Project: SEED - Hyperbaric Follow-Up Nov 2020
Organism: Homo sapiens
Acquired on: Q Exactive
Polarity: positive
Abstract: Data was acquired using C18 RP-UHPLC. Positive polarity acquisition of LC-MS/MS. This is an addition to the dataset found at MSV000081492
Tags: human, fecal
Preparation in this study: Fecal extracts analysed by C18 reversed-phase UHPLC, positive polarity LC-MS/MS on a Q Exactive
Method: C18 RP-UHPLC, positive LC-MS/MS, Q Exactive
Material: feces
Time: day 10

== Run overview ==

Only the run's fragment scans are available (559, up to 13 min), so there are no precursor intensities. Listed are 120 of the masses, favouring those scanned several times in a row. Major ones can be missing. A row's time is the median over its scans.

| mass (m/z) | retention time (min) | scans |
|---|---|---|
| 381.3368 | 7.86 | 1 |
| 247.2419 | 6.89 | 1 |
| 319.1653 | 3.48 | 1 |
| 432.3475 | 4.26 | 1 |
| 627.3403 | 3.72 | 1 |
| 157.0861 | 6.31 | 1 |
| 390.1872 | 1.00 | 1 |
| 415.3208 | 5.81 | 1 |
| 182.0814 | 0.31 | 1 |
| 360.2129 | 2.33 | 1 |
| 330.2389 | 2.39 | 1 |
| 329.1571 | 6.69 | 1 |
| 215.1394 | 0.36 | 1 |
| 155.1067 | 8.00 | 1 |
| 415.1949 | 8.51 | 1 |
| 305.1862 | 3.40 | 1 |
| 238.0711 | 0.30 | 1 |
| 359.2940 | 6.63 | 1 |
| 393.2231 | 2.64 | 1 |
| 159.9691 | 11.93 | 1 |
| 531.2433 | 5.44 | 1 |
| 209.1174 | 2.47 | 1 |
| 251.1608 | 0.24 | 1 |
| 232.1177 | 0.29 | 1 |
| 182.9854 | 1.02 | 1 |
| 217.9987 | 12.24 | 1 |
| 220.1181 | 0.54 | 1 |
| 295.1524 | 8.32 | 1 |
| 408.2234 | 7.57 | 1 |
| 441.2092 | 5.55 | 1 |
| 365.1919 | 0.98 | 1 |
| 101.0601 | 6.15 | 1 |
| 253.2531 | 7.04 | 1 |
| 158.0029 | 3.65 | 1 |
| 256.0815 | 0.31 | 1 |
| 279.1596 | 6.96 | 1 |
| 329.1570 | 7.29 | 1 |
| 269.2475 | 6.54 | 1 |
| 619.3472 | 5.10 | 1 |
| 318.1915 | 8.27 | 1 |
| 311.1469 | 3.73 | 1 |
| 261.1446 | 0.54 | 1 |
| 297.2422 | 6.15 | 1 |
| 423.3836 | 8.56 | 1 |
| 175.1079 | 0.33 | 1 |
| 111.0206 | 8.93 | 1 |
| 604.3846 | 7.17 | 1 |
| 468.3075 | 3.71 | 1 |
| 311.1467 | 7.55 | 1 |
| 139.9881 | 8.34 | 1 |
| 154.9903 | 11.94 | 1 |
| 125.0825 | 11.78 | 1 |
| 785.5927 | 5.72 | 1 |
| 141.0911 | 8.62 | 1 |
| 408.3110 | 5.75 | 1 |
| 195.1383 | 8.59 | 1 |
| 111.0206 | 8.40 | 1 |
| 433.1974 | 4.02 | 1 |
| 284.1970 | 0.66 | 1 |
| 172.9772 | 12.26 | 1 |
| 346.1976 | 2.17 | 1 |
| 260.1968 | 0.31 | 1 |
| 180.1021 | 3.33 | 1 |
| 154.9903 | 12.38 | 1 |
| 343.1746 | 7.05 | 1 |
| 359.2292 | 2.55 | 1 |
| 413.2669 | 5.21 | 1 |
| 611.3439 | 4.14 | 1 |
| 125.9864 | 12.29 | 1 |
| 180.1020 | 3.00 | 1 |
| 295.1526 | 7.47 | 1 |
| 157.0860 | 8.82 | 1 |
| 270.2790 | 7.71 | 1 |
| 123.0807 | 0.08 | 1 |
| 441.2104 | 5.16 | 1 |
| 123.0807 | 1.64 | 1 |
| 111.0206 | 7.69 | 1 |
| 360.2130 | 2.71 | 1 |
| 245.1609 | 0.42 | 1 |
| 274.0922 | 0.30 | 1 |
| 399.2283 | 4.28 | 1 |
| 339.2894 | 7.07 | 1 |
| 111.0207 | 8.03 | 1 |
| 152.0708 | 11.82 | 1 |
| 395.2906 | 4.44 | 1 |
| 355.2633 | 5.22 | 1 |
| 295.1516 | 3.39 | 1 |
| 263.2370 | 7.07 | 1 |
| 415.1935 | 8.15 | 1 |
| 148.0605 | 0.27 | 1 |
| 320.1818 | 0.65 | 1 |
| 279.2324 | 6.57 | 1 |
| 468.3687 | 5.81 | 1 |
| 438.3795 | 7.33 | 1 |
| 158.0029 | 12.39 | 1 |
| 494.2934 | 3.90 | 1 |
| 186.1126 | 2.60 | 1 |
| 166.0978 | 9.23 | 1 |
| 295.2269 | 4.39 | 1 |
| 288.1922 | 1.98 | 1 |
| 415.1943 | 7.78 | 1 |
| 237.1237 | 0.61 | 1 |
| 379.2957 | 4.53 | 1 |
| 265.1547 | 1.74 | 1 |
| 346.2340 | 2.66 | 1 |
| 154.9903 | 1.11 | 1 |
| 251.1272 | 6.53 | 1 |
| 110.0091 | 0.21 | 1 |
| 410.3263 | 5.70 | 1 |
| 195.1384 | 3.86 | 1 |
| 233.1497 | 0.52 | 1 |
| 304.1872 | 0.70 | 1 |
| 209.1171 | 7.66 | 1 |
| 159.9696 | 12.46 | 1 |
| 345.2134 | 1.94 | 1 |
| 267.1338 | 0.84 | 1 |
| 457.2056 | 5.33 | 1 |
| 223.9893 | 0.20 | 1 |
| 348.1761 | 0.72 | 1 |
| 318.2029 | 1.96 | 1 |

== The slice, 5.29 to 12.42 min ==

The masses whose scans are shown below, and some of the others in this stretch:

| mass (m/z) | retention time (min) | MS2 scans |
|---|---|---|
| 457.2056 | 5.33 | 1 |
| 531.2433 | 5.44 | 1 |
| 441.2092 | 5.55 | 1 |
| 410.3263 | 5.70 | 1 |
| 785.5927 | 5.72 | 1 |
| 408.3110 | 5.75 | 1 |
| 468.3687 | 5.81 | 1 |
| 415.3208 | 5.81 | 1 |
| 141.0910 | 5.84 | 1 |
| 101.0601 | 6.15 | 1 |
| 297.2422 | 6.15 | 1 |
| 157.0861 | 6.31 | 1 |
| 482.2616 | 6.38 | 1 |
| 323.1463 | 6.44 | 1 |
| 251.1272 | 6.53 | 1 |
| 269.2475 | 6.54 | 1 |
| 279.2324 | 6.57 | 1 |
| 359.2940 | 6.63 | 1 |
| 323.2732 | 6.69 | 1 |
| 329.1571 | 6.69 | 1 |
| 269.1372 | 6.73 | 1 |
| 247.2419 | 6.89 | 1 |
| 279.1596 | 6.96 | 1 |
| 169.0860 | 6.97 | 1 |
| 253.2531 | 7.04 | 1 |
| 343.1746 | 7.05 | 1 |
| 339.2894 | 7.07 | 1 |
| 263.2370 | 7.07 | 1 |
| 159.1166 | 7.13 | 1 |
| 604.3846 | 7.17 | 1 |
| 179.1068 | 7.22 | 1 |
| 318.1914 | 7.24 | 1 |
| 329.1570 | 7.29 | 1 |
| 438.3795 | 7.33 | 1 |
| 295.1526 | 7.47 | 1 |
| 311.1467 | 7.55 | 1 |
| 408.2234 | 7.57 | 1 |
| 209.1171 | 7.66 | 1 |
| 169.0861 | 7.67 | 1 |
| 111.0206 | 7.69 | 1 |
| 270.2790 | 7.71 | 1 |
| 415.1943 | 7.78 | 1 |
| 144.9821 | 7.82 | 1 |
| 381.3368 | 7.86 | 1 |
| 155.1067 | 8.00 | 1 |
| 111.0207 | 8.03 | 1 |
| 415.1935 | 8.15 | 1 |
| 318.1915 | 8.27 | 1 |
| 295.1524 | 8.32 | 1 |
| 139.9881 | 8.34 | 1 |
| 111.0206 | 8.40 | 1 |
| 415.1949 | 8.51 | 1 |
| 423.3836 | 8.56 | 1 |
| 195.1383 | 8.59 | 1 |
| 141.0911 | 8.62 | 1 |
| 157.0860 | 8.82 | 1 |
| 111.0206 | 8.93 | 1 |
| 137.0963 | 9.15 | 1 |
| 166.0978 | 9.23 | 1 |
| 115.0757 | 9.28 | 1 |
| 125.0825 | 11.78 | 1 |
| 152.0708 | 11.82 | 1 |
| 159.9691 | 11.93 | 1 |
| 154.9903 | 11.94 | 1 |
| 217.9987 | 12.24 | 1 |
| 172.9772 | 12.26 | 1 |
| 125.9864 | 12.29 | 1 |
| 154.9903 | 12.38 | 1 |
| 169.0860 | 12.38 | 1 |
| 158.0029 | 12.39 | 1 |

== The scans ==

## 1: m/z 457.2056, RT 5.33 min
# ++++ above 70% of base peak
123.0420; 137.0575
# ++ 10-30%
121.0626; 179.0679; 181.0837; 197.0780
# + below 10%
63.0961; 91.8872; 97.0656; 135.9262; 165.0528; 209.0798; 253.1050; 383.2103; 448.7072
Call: C20H34NaO10+; most likely C20H34O10 as [M+Na]+. No structure assigned. A better scan would help confirm this.
Peaks:
- 253.1050: C11H18NaO5+
- 209.0798: C9H14NaO4+
- 197.0780: C8H14NaO4+
- 181.0837: C8H14NaO3+
- 179.0679: C8H12NaO3+
- 165.0528: C7H10NaO3+
- 137.0575: C6H10NaO2+
- 123.0420: C5H8NaO2+
- 121.0626: C6H10NaO+
- 97.0656: C6H9O+

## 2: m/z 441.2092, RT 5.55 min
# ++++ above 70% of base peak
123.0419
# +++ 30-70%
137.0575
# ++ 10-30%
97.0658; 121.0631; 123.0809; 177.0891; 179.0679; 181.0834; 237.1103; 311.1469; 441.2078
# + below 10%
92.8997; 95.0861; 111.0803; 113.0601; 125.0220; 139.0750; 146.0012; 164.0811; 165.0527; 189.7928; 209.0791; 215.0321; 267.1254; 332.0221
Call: Ion formula probably C20H34NaO9+.
Peaks:
- 441.2078: precursor
- 311.1469: C14H24NaO6+
- 237.1103: C11H18NaO4+
- 209.0791: C9H14NaO4+
- 181.0834: C8H14NaO3+
- 179.0679: C8H12NaO3+
- 177.0891: C9H14NaO2+
- 165.0527: C7H10NaO3+
- 139.0750: C8H11O2+
- 137.0575: C6H10NaO2+
- 125.0220: C4H6NaO3+
- 123.0809: C8H11O+
- 123.0419: C5H8NaO2+
- 121.0631: C6H10NaO+
- 113.0601: C6H9O2+
- 111.0803: C7H11O+
- 97.0658: C6H9O+
- 95.0861: C7H11+

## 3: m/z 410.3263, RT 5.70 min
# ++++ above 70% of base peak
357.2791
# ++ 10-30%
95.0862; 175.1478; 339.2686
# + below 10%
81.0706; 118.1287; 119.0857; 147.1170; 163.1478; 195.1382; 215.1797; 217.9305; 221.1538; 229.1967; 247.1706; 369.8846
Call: [M+NH4]+ of C24H40O4; probably Hyodeoxycholic acid, CC(CCC(=O)O)C1CCC2C3CC(O)C4CC(O)CCC4(C)C3CCC12C or a near isomer. Class: Steroids and steroid derivatives.
Peaks:
- 357.2791: C24H37O2+
- 339.2686: C24H35O+
- 221.1538: C14H21O2+
- 215.1797: C16H23+
- 195.1382: C12H19O2+
- 175.1478: C13H19+
- 163.1478: C12H19+
- 147.1170: C11H15+
- 119.0857: C9H11+
- 95.0862: C7H11+
- 81.0706: C6H9+
Possible structures for C24H40O4 [M+NH4]+ (probability):
- Hyodeoxycholic acid, CC(CCC(=O)O)C1CCC2C3CC(O)C4CC(O)CCC4(C)C3CCC12C: 0.40
- ChenoDeoxyCholic acid, CC(CCC(=O)O)C1CCC2C3C(O)CC4CC(O)CCC4(C)C3CCC12C: 0.11
- CC(CCC(=O)O)C1CCC2C3CCC4CC(O)CCC4(C)C3C(O)CC12C: 0.09
- CC1CCC2(C)C(C1)CC(O)C1C3CCC(C(C)CCC(=O)O)C3C(O)CC12: 0.07
- 1beta,3alpha-Dihydroxy-5beta-cholan-24-oic Acid, CC(CCC(=O)O)C1CCC2C3CCC4CC(O)CC(O)C4(C)C3CCC12C: 0.05
- none of these: 0.28

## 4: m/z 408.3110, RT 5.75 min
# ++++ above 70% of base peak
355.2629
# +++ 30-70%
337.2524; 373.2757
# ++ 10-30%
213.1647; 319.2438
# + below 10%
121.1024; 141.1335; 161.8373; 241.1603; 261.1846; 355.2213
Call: C24H42NO4+; most likely C24H38O4 as [M+NH4]+. No structure assigned. Class: Steroids and steroid derivatives.
Peaks:
- 355.2629: C24H35O2+
- 337.2524: C24H33O+
- 261.1846: C17H25O2+
- 213.1647: C16H21+
Possible structures for C24H38O4 [M+NH4]+ (probability):
- 12alpha-hydroxy-3-oxo-5beta-cholan-24-oate, CC(CCC(=O)O)C1CCC2C3CCC4CC(=O)CCC4(C)C3CC(O)C12C: 0.28
- 7alpha-hydroxy-3-oxo-5beta-cholan-24-oate, CC(CCC(=O)O)C1CCC2C3C(O)CC4CC(=O)CCC4(C)C3CCC12C: 0.21
- CC(CCC(=O)O)C1CCC2C3CC(=O)C4CC(O)CCC4(C)C3CCC12C: 0.03
- none of these: 0.48

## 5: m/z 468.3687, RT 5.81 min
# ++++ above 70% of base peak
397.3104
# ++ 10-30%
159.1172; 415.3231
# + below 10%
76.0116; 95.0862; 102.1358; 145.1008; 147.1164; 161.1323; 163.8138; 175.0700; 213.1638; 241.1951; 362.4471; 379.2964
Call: [M+NH4]+ of C27H46O5; probably trihydroxycholestanoic acid, CC(CCCC(C)C1CCC2C3C(O)CC4CC(O)CCC4(C)C3CC(O)C12C)C(=O)O or a near isomer. Class: Steroids and steroid derivatives.
Peaks:
- 397.3104: C27H41O2+
- 241.1951: C18H25+
- 213.1638: C16H21+
- 161.1323: C12H17+
- 159.1172: C12H15+
- 147.1164: C11H15+
- 145.1008: C11H13+
- 95.0862: C7H11+
Possible structures for C27H46O5 [M+NH4]+ (probability):
- trihydroxycholestanoic acid, CC(CCCC(C)C1CCC2C3C(O)CC4CC(O)CCC4(C)C3CC(O)C12C)C(=O)O: 0.43
- CCC1C(O)C2C(CC(O)C3(C)C(C(C)CC(C)C(=O)O)CCC23)C2(C)CCC(O)CC12: 0.09
- 3alpha,7alpha,24-trihydroxy-5beta-cholestan-26-oic acid, CC(CCC(O)C(C)C(=O)O)C1CCC2C3C(O)CC4CC(O)CCC4(C)C3CCC12C: 0.06
- 1beta,3alpha,7alpha-trihydroxy-5beta-cholestan-26-oic acid, CC(CCCC(C)C1CCC2C3C(O)CC4CC(O)CC(O)C4(C)C3CCC12C)C(=O)O: 0.05
- CCCC1C(O)C2C(CC(O)C3(C)C(C(C)CCC(=O)O)CCC23)C2(C)CCC(O)CC12: 0.05
- none of these: 0.32

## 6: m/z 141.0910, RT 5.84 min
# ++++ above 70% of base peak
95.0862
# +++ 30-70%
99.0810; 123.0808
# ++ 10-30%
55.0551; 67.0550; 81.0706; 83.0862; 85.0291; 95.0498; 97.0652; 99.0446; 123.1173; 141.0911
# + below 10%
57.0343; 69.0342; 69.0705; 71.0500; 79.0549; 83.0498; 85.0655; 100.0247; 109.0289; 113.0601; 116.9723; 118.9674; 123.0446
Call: C8H13O2+; most likely C8H12O2 as [M+H]+. No structure assigned.
Peaks:
- 141.0911: precursor
- 123.0808: C8H11O+
- 113.0601: C6H9O2+
- 99.0810: C6H11O+
- 99.0446: C5H7O2+
- 97.0652: C6H9O+
- 95.0862: C7H11+
- 95.0498: C6H7O+
- 85.0655: C5H9O+
- 85.0291: C4H5O2+
- 83.0862: C6H11+
- 83.0498: C5H7O+
- 81.0706: C6H9+
- 79.0549: C6H7+
- 71.0500: C4H7O+
- 69.0705: C5H9+
- 69.0342: C4H5O+
- 67.0550: C5H7+
- 57.0343: C3H5O+
- 55.0551: C4H7+

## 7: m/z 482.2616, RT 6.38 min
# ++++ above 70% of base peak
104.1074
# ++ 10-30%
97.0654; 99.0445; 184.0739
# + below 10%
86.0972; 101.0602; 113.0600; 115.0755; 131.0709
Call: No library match. Formula: undetermined. Fragments with one fitting formula: 115.0755 C6H11O2+, 113.0600 C6H9O2+, 104.1074 C5H14NO+, 101.0602 C5H9O2+, 99.0445 C5H7O2+, 97.0654 C6H9O+.

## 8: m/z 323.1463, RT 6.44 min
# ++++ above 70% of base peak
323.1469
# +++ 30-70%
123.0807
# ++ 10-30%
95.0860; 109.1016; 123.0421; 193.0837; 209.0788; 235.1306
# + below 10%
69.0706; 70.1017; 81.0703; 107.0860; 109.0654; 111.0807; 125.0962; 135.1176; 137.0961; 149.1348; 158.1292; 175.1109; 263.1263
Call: C15H24NaO6+; most likely C15H24O6 as [M+Na]+. No structure assigned.
Peaks:
- 323.1469: precursor
- 263.1263: C13H20NaO4+
- 235.1306: C12H20NaO3+
- 209.0788: C9H14NaO4+
- 193.0837: C9H14NaO3+
- 137.0961: C9H13O+
- 135.1176: C10H15+
- 125.0962: C8H13O+
- 123.0807: C8H11O+
- 123.0421: C5H8NaO2+
- 111.0807: C7H11O+
- 109.1016: C8H13+
- 109.0654: C7H9O+
- 107.0860: C8H11+
- 95.0860: C7H11+
- 81.0703: C6H9+
- 69.0706: C5H9+

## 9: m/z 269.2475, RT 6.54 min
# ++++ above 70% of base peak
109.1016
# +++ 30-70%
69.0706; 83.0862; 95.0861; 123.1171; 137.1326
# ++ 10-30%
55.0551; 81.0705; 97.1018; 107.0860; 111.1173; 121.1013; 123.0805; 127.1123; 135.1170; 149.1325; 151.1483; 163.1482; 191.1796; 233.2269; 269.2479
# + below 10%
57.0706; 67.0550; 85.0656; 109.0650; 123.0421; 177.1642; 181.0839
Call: C17H33O2+; most likely C17H32O2 as [M+H]+. No structure assigned.
Peaks:
- 269.2479: precursor
- 233.2269: C17H29+
- 191.1796: C14H23+
- 151.1483: C11H19+
- 137.1326: C10H17+
- 135.1170: C10H15+
- 127.1123: C8H15O+
- 123.1171: C9H15+
- 123.0805: C8H11O+
- 121.1013: C9H13+
- 111.1173: C8H15+
- 109.1016: C8H13+
- 109.0650: C7H9O+
- 107.0860: C8H11+
- 97.1018: C7H13+
- 95.0861: C7H11+
- 85.0656: C5H9O+
- 83.0862: C6H11+
- 81.0705: C6H9+
- 69.0706: C5H9+
- 67.0550: C5H7+
- 57.0706: C4H9+
- 55.0551: C4H7+
Possible structures for C17H32O2 [M+H]+ (probability):
- CC(O)CC1C(C)(O)CCC2C(C)(C)CCCC21C: 0.16
- none of these: 0.84

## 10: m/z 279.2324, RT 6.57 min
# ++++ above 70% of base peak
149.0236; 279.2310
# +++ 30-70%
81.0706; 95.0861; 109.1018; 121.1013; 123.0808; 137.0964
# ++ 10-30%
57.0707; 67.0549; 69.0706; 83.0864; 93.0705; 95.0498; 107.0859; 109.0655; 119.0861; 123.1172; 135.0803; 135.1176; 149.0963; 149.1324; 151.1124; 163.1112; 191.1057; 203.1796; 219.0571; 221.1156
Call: Ion formula probably C18H31O2+. A better scan would help confirm this.
Peaks:
- 279.2310: precursor
- 203.1796: C15H23+
- 163.1112: C11H15O+
- 151.1124: C10H15O+
- 149.1324: C11H17+
- 149.0963: C10H13O+
- 137.0964: C9H13O+
- 135.1176: C10H15+
- 135.0803: C9H11O+
- 123.1172: C9H15+
- 123.0808: C8H11O+
- 121.1013: C9H13+
- 119.0861: C9H11+
- 109.1018: C8H13+
- 109.0655: C7H9O+
- 107.0859: C8H11+
- 95.0861: C7H11+
- 95.0498: C6H7O+
- 93.0705: C7H9+
- 83.0864: C6H11+
- 81.0706: C6H9+
- 69.0706: C5H9+
- 67.0549: C5H7+
- 57.0707: C4H9+

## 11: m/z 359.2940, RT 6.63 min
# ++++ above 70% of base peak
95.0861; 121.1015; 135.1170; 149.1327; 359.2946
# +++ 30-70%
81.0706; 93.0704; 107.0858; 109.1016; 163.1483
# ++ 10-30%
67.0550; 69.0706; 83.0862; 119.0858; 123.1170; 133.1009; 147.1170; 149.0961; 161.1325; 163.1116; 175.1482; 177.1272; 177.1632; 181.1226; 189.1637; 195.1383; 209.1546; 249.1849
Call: [M+H-H2O]+ of C24H40O3; best candidate, uncertain: Lithocholic acid, CC(CCC(=O)O)C1CCC2C3CCC4CC(O)CCC4(C)C3CCC12C. Class: Steroids and steroid derivatives.
Peaks:
- 359.2946: precursor
- 249.1849: C16H25O2+
- 209.1546: C13H21O2+
- 195.1383: C12H19O2+
- 189.1637: C14H21+
- 181.1226: C11H17O2+
- 177.1632: C13H21+
- 177.1272: C12H17O+
- 175.1482: C13H19+
- 163.1483: C12H19+
- 163.1116: C11H15O+
- 161.1325: C12H17+
- 149.1327: C11H17+
- 149.0961: C10H13O+
- 147.1170: C11H15+
- 135.1170: C10H15+
- 133.1009: C10H13+
- 123.1170: C9H15+
- 121.1015: C9H13+
- 119.0858: C9H11+
- 109.1016: C8H13+
- 107.0858: C8H11+
- 95.0861: C7H11+
- 93.0704: C7H9+
- 83.0862: C6H11+
- 81.0706: C6H9+
- 69.0706: C5H9+
- 67.0550: C5H7+
Possible structures for C24H40O3 [M+H-H2O]+ (probability):
- Lithocholic acid, CC(CCC(=O)O)C1CCC2C3CCC4CC(O)CCC4(C)C3CCC12C: 0.61
- CC(CCC(=O)O)C1CCC2C3CCC4CCCC(O)C4(C)C3CCC12C: 0.04
- 7alpha-Hydroxy-5beta-cholan-24-oic Acid, CC(CCC(=O)O)C1CCC2C3C(O)CC4CCCCC4(C)C3CCC12C: 0.03
- none of these: 0.32

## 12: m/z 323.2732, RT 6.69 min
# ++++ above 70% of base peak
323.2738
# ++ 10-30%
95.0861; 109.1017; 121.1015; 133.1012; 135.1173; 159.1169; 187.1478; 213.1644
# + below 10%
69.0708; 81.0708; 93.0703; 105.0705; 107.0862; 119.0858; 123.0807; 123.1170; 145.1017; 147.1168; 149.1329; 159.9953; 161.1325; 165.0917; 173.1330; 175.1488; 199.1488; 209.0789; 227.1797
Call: The ion is C24H35+. A better scan would help confirm this.
Peaks:
- 323.2738: precursor
- 227.1797: C17H23+
- 213.1644: C16H21+
- 199.1488: C15H19+
- 187.1478: C14H19+
- 175.1488: C13H19+
- 173.1330: C13H17+
- 161.1325: C12H17+
- 159.1169: C12H15+
- 149.1329: C11H17+
- 147.1168: C11H15+
- 145.1017: C11H13+
- 135.1173: C10H15+
- 133.1012: C10H13+
- 123.1170: C9H15+
- 121.1015: C9H13+
- 119.0858: C9H11+
- 109.1017: C8H13+
- 107.0862: C8H11+
- 105.0705: C8H9+
- 95.0861: C7H11+
- 93.0703: C7H9+
- 81.0708: C6H9+
- 69.0708: C5H9+

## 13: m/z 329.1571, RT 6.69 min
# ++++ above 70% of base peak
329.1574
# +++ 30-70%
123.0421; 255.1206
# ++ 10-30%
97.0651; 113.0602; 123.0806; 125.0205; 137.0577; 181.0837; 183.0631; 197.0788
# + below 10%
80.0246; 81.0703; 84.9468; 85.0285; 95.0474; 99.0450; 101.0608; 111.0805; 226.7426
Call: C14H26NaO7+; most likely C14H26O7 as [M+Na]+. No structure assigned.
Peaks:
- 329.1574: precursor
- 255.1206: C11H20NaO5+
- 197.0788: C8H14NaO4+
- 183.0631: C7H12NaO4+
- 181.0837: C8H14NaO3+
- 137.0577: C6H10NaO2+
- 125.0205: C4H6NaO3+
- 123.0806: C8H11O+
- 123.0421: C5H8NaO2+
- 113.0602: C6H9O2+
- 111.0805: C7H11O+
- 101.0608: C5H9O2+
- 99.0450: C5H7O2+
- 97.0651: C6H9O+
- 95.0474: C4H8NaO+
- 85.0285: C4H5O2+
- 81.0703: C6H9+

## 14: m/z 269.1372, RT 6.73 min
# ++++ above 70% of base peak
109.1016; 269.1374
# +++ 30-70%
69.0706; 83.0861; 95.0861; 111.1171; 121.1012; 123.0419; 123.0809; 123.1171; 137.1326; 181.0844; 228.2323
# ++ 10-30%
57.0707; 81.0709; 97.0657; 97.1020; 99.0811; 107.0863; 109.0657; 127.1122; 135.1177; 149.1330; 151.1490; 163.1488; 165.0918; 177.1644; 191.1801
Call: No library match. Formula: undetermined. Fragments with one fitting formula: 165.0918 C10H13O2+, 163.1488 C12H19+, 149.1330 C11H17+, 137.1326 C10H17+, 127.1122 C8H15O+, 123.1171 C9H15+, 123.0809 C8H11O+, 121.1012 C9H13+, 111.1171 C8H15+, 109.1016 C8H13+, 95.0861 C7H11+, 83.0861 C6H11+.

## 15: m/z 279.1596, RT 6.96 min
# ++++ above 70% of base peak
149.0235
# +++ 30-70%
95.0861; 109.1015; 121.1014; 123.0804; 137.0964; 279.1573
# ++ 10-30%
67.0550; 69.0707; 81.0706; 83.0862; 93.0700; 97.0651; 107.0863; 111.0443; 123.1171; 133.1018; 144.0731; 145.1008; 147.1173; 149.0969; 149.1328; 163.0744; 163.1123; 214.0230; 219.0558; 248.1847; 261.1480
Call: C16H23O4+; most likely C16H22O4 as [M+H]+. No structure assigned.
Peaks:
- 279.1573: precursor
- 163.1123: C11H15O+
- 149.1328: C11H17+
- 149.0969: C10H13O+
- 149.0235: C8H5O3+
- 147.1173: C11H15+
- 145.1008: C11H13+
- 137.0964: C9H13O+
- 133.1018: C10H13+
- 123.1171: C9H15+
- 123.0804: C8H11O+
- 121.1014: C9H13+
- 111.0443: C6H7O2+
- 109.1015: C8H13+
- 107.0863: C8H11+
- 97.0651: C6H9O+
- 95.0861: C7H11+
- 93.0700: C7H9+
- 83.0862: C6H11+
- 81.0706: C6H9+
- 69.0707: C5H9+
- 67.0550: C5H7+
Possible structures for C16H22O4 [M+H]+ (probability):
- Dibutyl phthalate, CCCCOC(=O)c1ccccc1C(=O)OCCCC: 0.12
- ditert-butyl benzene-1,4-dicarboxylate, CC(C)(C)OC(=O)c1ccc(C(=O)OC(C)(C)C)cc1: 0.03
- none of these: 0.85

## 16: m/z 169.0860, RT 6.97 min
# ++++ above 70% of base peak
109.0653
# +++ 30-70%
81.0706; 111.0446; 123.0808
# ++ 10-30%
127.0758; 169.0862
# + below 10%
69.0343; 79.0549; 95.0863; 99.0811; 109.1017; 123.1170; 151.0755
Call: C9H13O3+; most likely C9H12O3 as [M+H]+. No structure assigned.
Peaks:
- 169.0862: precursor
- 151.0755: C9H11O2+
- 127.0758: C7H11O2+
- 123.0808: C8H11O+
- 111.0446: C6H7O2+
- 109.0653: C7H9O+
- 99.0811: C6H11O+
- 95.0863: C7H11+
- 81.0706: C6H9+
- 79.0549: C6H7+
- 69.0343: C4H5O+
Possible structures for C9H12O3 [M+H]+ (probability):
- 3-methyl-2-(3-oxobutyl)-2H-furan-5-one, CC(=O)CCC1OC(=O)C=C1C: 0.14
- 3,5-dimethyl-5-(2-oxopropyl)furan-2-one, CC(=O)CC1(C)C=C(C)C(=O)O1: 0.14
- CC(=O)CCC1=C(C)COC1=O (in silico): 0.05
- none of these: 0.67

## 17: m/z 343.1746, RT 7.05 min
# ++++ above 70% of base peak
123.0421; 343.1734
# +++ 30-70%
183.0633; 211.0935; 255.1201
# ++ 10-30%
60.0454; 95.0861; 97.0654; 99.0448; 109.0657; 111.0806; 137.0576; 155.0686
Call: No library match. Formula: undetermined. Fragments with one fitting formula: 111.0806 C7H11O+, 97.0654 C6H9O+, 95.0861 C7H11+.

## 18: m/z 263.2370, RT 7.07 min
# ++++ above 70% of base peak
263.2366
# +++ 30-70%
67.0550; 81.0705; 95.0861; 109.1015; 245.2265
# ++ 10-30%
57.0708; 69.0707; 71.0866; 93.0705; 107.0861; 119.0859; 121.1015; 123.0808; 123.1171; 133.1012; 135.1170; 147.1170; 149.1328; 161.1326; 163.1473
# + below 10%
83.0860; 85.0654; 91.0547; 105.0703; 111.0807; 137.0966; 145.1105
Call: The ion is C18H31O+. Class: Fatty Acyls.
Peaks:
- 263.2366: precursor
- 245.2265: C18H29+
- 161.1326: C12H17+
- 149.1328: C11H17+
- 147.1170: C11H15+
- 137.0966: C9H13O+
- 135.1170: C10H15+
- 133.1012: C10H13+
- 123.1171: C9H15+
- 123.0808: C8H11O+
- 121.1015: C9H13+
- 119.0859: C9H11+
- 111.0807: C7H11O+
- 109.1015: C8H13+
- 107.0861: C8H11+
- 105.0703: C8H9+
- 95.0861: C7H11+
- 93.0705: C7H9+
- 91.0547: C7H7+
- 85.0654: C5H9O+
- 83.0860: C6H11+
- 81.0705: C6H9+
- 71.0866: C5H11+
- 69.0707: C5H9+
- 67.0550: C5H7+
- 57.0708: C4H9+

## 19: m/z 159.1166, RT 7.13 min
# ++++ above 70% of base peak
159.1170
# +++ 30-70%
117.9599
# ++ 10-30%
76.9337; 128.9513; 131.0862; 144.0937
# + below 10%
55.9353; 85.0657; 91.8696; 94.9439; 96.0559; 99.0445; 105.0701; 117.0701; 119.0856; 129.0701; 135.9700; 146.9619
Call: The ion is C12H15+. A better scan would help confirm this.

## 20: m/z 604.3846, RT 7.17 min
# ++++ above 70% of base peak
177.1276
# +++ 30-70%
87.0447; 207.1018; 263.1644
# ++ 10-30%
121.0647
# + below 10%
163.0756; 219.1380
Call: [M+NH4]+ of C34H50O8, probably Cc1cc(CCC(=O)OCCOCCOCCOC(=O)CCc2cc(C)c(O)c(C(C)(C)C)c2)cc(C(C)(C)C)c1O. Class: Benzene and substituted derivatives.
Peaks:
- 263.1644: C16H23O3+
- 219.1380: C14H19O2+
- 207.1018: C12H15O3+
- 177.1276: C12H17O+
- 163.0756: C10H11O2+
- 121.0647: C8H9O+
- 87.0447: C4H7O2+
Possible structures for C34H50O8 [M+NH4]+ (probability):
- Cc1cc(CCC(=O)OCCOCCOCCOC(=O)CCc2cc(C)c(O)c(C(C)(C)C)c2)cc(C(C)(C)C)c1O: 0.85
- none of these: 0.15

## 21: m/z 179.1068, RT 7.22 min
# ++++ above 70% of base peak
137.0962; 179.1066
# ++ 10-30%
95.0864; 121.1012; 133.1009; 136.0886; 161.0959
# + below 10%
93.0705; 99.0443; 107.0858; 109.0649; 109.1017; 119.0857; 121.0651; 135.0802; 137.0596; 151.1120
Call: C11H15O2+; most likely C11H14O2 as [M+H]+. No structure assigned. Class: Organooxygen compounds.
Peaks:
- 179.1066: precursor
- 161.0959: C11H13O+
- 151.1120: C10H15O+
- 137.0962: C9H13O+
- 137.0596: C8H9O2+
- 136.0886: C9H12O+•
- 135.0802: C9H11O+
- 133.1009: C10H13+
- 121.1012: C9H13+
- 121.0651: C8H9O+
- 119.0857: C9H11+
- 109.1017: C8H13+
- 109.0649: C7H9O+
- 107.0858: C8H11+
- 99.0443: C5H7O2+
- 95.0864: C7H11+
- 93.0705: C7H9+
Possible structures for C11H14O2 [M+H]+ (probability):
- 3-acetyl-2,4,4-trimethylcyclohexa-2,5-dien-1-one, CC(=O)C1=C(C)C(=O)C=CC1(C)C: 0.16
- 2,6-dimethyl-6-(2-oxopropyl)cyclohexa-2,4-dien-1-one, CC(=O)CC1(C)C=CC=C(C)C1=O: 0.10
- 5-acetyl-4,6,6-trimethylcyclohexa-2,4-dien-1-one, CC(=O)C1=C(C)C=CC(=O)C1(C)C: 0.07
- none of these: 0.67

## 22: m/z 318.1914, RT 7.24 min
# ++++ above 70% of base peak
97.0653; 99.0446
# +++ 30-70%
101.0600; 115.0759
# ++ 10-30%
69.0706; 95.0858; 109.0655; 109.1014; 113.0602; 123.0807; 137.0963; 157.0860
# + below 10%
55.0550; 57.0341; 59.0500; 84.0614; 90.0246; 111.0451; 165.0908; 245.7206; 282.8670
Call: C15H28NO6+; most likely C15H24O6 as [M+NH4]+. No structure assigned.
Peaks:
- 165.0908: C10H13O2+
- 157.0860: C8H13O3+
- 137.0963: C9H13O+
- 123.0807: C8H11O+
- 115.0759: C6H11O2+
- 113.0602: C6H9O2+
- 111.0451: C6H7O2+
- 109.1014: C8H13+
- 109.0655: C7H9O+
- 101.0600: C5H9O2+
- 99.0446: C5H7O2+
- 97.0653: C6H9O+
- 95.0858: C7H11+
- 69.0706: C5H9+
- 59.0500: C3H7O+
- 57.0341: C3H5O+
- 55.0550: C4H7+

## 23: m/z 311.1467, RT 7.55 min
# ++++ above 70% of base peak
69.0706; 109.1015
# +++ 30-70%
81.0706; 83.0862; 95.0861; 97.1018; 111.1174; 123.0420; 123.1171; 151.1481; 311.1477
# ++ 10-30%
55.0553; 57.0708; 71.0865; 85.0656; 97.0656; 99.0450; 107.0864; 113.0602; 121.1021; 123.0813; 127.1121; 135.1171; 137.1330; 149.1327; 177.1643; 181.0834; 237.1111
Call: C14H24NaO6+; most likely C14H24O6 as [M+Na]+. No structure assigned.
Peaks:
- 311.1477: precursor
- 237.1111: C11H18NaO4+
- 181.0834: C8H14NaO3+
- 151.1481: C11H19+
- 149.1327: C11H17+
- 137.1330: C10H17+
- 135.1171: C10H15+
- 127.1121: C8H15O+
- 123.1171: C9H15+
- 123.0813: C8H11O+
- 123.0420: C5H8NaO2+
- 121.1021: C9H13+
- 113.0602: C6H9O2+
- 111.1174: C8H15+
- 109.1015: C8H13+
- 107.0864: C8H11+
- 99.0450: C5H7O2+
- 97.1018: C7H13+
- 97.0656: C6H9O+
- 95.0861: C7H11+
- 85.0656: C5H9O+
- 83.0862: C6H11+
- 81.0706: C6H9+
- 71.0865: C5H11+
- 69.0706: C5H9+
- 57.0708: C4H9+
- 55.0553: C4H7+

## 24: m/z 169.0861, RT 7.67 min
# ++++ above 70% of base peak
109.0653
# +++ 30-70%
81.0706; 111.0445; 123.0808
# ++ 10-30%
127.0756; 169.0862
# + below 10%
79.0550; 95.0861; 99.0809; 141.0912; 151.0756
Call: C9H13O3+; most likely C9H12O3 as [M+H]+. No structure assigned.
Peaks:
- 169.0862: precursor
- 151.0756: C9H11O2+
- 141.0912: C8H13O2+
- 127.0756: C7H11O2+
- 123.0808: C8H11O+
- 111.0445: C6H7O2+
- 109.0653: C7H9O+
- 99.0809: C6H11O+
- 95.0861: C7H11+
- 81.0706: C6H9+
- 79.0550: C6H7+
Possible structures for C9H12O3 [M+H]+ (probability):
- 3-methyl-2-(3-oxobutyl)-2H-furan-5-one, CC(=O)CCC1OC(=O)C=C1C: 0.14
- 3,5-dimethyl-5-(2-oxopropyl)furan-2-one, CC(=O)CC1(C)C=C(C)C(=O)O1: 0.14
- CC(=O)CCC1=C(C)COC1=O (in silico): 0.05
- none of these: 0.67

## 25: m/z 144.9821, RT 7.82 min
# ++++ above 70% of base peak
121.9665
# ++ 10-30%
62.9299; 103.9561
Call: Reads as inorganic or metal-containing ion.

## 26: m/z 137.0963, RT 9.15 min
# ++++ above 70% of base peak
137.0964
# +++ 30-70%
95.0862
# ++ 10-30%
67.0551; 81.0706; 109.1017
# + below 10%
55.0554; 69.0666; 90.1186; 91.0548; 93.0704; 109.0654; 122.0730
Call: The ion is C9H13O+.
Peaks:
- 137.0964: precursor
- 122.0730: C8H10O+•
- 109.1017: C8H13+
- 109.0654: C7H9O+
- 95.0862: C7H11+
- 93.0704: C7H9+
- 91.0548: C7H7+
- 81.0706: C6H9+
- 67.0551: C5H7+

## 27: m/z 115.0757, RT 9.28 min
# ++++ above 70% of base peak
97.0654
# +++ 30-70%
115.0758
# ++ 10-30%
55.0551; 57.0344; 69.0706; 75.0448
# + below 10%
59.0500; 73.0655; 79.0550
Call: C6H11O2+; most likely C6H10O2 as [M+H]+. No structure assigned.
Peaks:
- 115.0758: precursor
- 97.0654: C6H9O+
- 79.0550: C6H7+
- 75.0448: C3H7O2+
- 73.0655: C4H9O+
- 69.0706: C5H9+
- 59.0500: C3H7O+
- 57.0344: C3H5O+
- 55.0551: C4H7+
Possible structures for C6H10O2 [M+H]+ (probability):
- Hexane-2,5-dione, CC(=O)CCC(C)=O: 0.19
- 4-hydroxyhex-4-en-2-one, CC=C(O)CC(C)=O: 0.08
- 1-prop-1-en-2-yloxypropan-2-one, C=C(C)OCC(C)=O: 0.04
- none of these: 0.69

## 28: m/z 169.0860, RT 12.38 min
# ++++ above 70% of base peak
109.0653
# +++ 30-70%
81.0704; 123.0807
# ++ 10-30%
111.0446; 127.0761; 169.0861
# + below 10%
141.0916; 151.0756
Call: C9H13O3+; most likely C9H12O3 as [M+H]+. No structure assigned.
Peaks:
- 169.0861: precursor
- 151.0756: C9H11O2+
- 141.0916: C8H13O2+
- 127.0761: C7H11O2+
- 123.0807: C8H11O+
- 111.0446: C6H7O2+
- 109.0653: C7H9O+
- 81.0704: C6H9+
Possible structures for C9H12O3 [M+H]+ (probability):
- 3-methyl-2-(3-oxobutyl)-2H-furan-5-one, CC(=O)CCC1OC(=O)C=C1C: 0.27
- 3,5-dimethyl-5-(2-oxopropyl)furan-2-one, CC(=O)CC1(C)C=C(C)C(=O)O1: 0.14
- CC(=O)CCC1=C(C)COC1=O (in silico): 0.05
- none of these: 0.54

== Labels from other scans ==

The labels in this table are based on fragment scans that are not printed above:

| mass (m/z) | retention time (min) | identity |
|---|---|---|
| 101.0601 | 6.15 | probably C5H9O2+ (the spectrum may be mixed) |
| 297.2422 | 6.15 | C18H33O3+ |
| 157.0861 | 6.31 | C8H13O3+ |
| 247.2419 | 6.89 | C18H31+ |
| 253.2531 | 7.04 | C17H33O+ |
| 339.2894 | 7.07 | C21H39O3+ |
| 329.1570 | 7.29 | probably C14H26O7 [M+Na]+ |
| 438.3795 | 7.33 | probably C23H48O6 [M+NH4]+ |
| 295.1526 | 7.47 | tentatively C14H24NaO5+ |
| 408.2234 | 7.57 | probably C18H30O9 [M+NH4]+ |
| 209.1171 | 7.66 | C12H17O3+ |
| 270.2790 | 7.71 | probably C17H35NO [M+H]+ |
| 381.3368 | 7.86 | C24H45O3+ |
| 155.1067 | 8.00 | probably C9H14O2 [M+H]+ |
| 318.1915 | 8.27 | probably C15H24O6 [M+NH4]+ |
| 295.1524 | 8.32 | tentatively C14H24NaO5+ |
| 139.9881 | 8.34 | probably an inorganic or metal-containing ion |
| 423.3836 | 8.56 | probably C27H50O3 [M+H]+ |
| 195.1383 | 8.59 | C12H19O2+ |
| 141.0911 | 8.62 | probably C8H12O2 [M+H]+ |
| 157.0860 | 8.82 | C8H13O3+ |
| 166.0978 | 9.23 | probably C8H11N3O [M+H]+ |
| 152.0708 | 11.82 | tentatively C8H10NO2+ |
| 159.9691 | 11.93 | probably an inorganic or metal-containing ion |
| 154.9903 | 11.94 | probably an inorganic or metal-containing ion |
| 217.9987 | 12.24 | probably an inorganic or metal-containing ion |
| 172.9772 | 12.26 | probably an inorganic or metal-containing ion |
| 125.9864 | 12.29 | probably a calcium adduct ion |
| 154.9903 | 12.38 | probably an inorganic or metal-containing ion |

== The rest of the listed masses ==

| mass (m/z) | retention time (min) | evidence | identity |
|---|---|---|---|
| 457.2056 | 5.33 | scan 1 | probably C20H34O10 [M+Na]+ |
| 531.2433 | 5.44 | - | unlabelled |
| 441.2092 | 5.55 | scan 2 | tentatively C20H34NaO9+ |
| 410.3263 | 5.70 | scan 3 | likely Hyodeoxycholic acid or an isomer, C24H40O4 [M+NH4]+ |
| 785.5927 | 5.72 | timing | probably [2M+H]+ of the molecule that gives 410.3263 (likely Hyodeoxycholic acid or an isomer) |
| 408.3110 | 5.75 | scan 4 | probably C24H38O4 [M+NH4]+ |
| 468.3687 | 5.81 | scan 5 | likely trihydroxycholestanoic acid or an isomer, C27H46O5 [M+NH4]+ |
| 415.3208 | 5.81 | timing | probably [M+H-2H2O]+ of the molecule that gives 468.3687 (likely trihydroxycholestanoic acid or an isomer) |
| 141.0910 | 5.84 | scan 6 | probably C8H12O2 [M+H]+ |
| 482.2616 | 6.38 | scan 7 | unlabelled |
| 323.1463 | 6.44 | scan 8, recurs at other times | probably C15H24O6 [M+Na]+ (perhaps background, or a peak's tail) |
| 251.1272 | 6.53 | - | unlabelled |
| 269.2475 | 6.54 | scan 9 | probably C17H32O2 [M+H]+ |
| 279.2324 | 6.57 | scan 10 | tentatively C18H31O2+ |
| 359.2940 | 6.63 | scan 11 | tentatively Lithocholic acid, C24H40O3 [M+H-H2O]+ |
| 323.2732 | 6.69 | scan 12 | probably C24H35+ |
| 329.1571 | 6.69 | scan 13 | probably C14H26O7 [M+Na]+ |
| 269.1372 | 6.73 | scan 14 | unlabelled |
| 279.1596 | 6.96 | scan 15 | probably C16H22O4 [M+H]+ |
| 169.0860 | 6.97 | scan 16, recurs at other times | probably C9H12O3 [M+H]+ (perhaps background, or a peak's tail) |
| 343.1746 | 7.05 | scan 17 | unlabelled |
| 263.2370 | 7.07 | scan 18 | C18H31O+ |
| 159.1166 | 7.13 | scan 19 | probably C12H15+ |
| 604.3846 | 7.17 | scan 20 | likely Cc1cc(CCC(=O)OCCOCCOCCOC(=O)CCc2cc(C)c(O)c(C(C)(C)C)c2)cc(C(C)(C)C)c1O, C34H50O8 [M+NH4]+, usually a lab contaminant |
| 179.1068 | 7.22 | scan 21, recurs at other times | probably C11H14O2 [M+H]+ (perhaps background, or a peak's tail) |
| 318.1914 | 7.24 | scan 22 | probably C15H24O6 [M+NH4]+ |
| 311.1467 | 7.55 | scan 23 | probably C14H24O6 [M+Na]+ |
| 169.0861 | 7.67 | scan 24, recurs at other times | probably C9H12O3 [M+H]+ (perhaps background, or a peak's tail) |
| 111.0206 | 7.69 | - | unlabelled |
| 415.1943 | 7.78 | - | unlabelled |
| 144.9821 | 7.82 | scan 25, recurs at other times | probably an inorganic or metal-containing ion (perhaps background, or a peak's tail) |
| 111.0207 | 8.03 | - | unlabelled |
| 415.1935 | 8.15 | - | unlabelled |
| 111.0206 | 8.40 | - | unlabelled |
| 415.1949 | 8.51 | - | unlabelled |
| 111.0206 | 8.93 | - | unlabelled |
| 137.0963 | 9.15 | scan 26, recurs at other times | C9H13O+ (perhaps background, or a peak's tail) |
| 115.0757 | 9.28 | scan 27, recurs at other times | probably C6H10O2 [M+H]+ (perhaps background, or a peak's tail) |
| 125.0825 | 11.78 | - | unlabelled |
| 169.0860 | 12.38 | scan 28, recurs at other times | probably C9H12O3 [M+H]+ (perhaps background, or a peak's tail) |
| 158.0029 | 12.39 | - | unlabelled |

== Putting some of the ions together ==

- At 5.70 min, 2 masses probably come from one molecule, likely Hyodeoxycholic acid or an isomer (C24H40O4): 410.3263 [M+NH4]+ and 785.5927 [2M+H]+.
- At 5.81 min, 2 masses probably come from one molecule, likely trihydroxycholestanoic acid or an isomer (C27H46O5): 468.3687 [M+NH4]+ and 415.3208 [M+H-2H2O]+.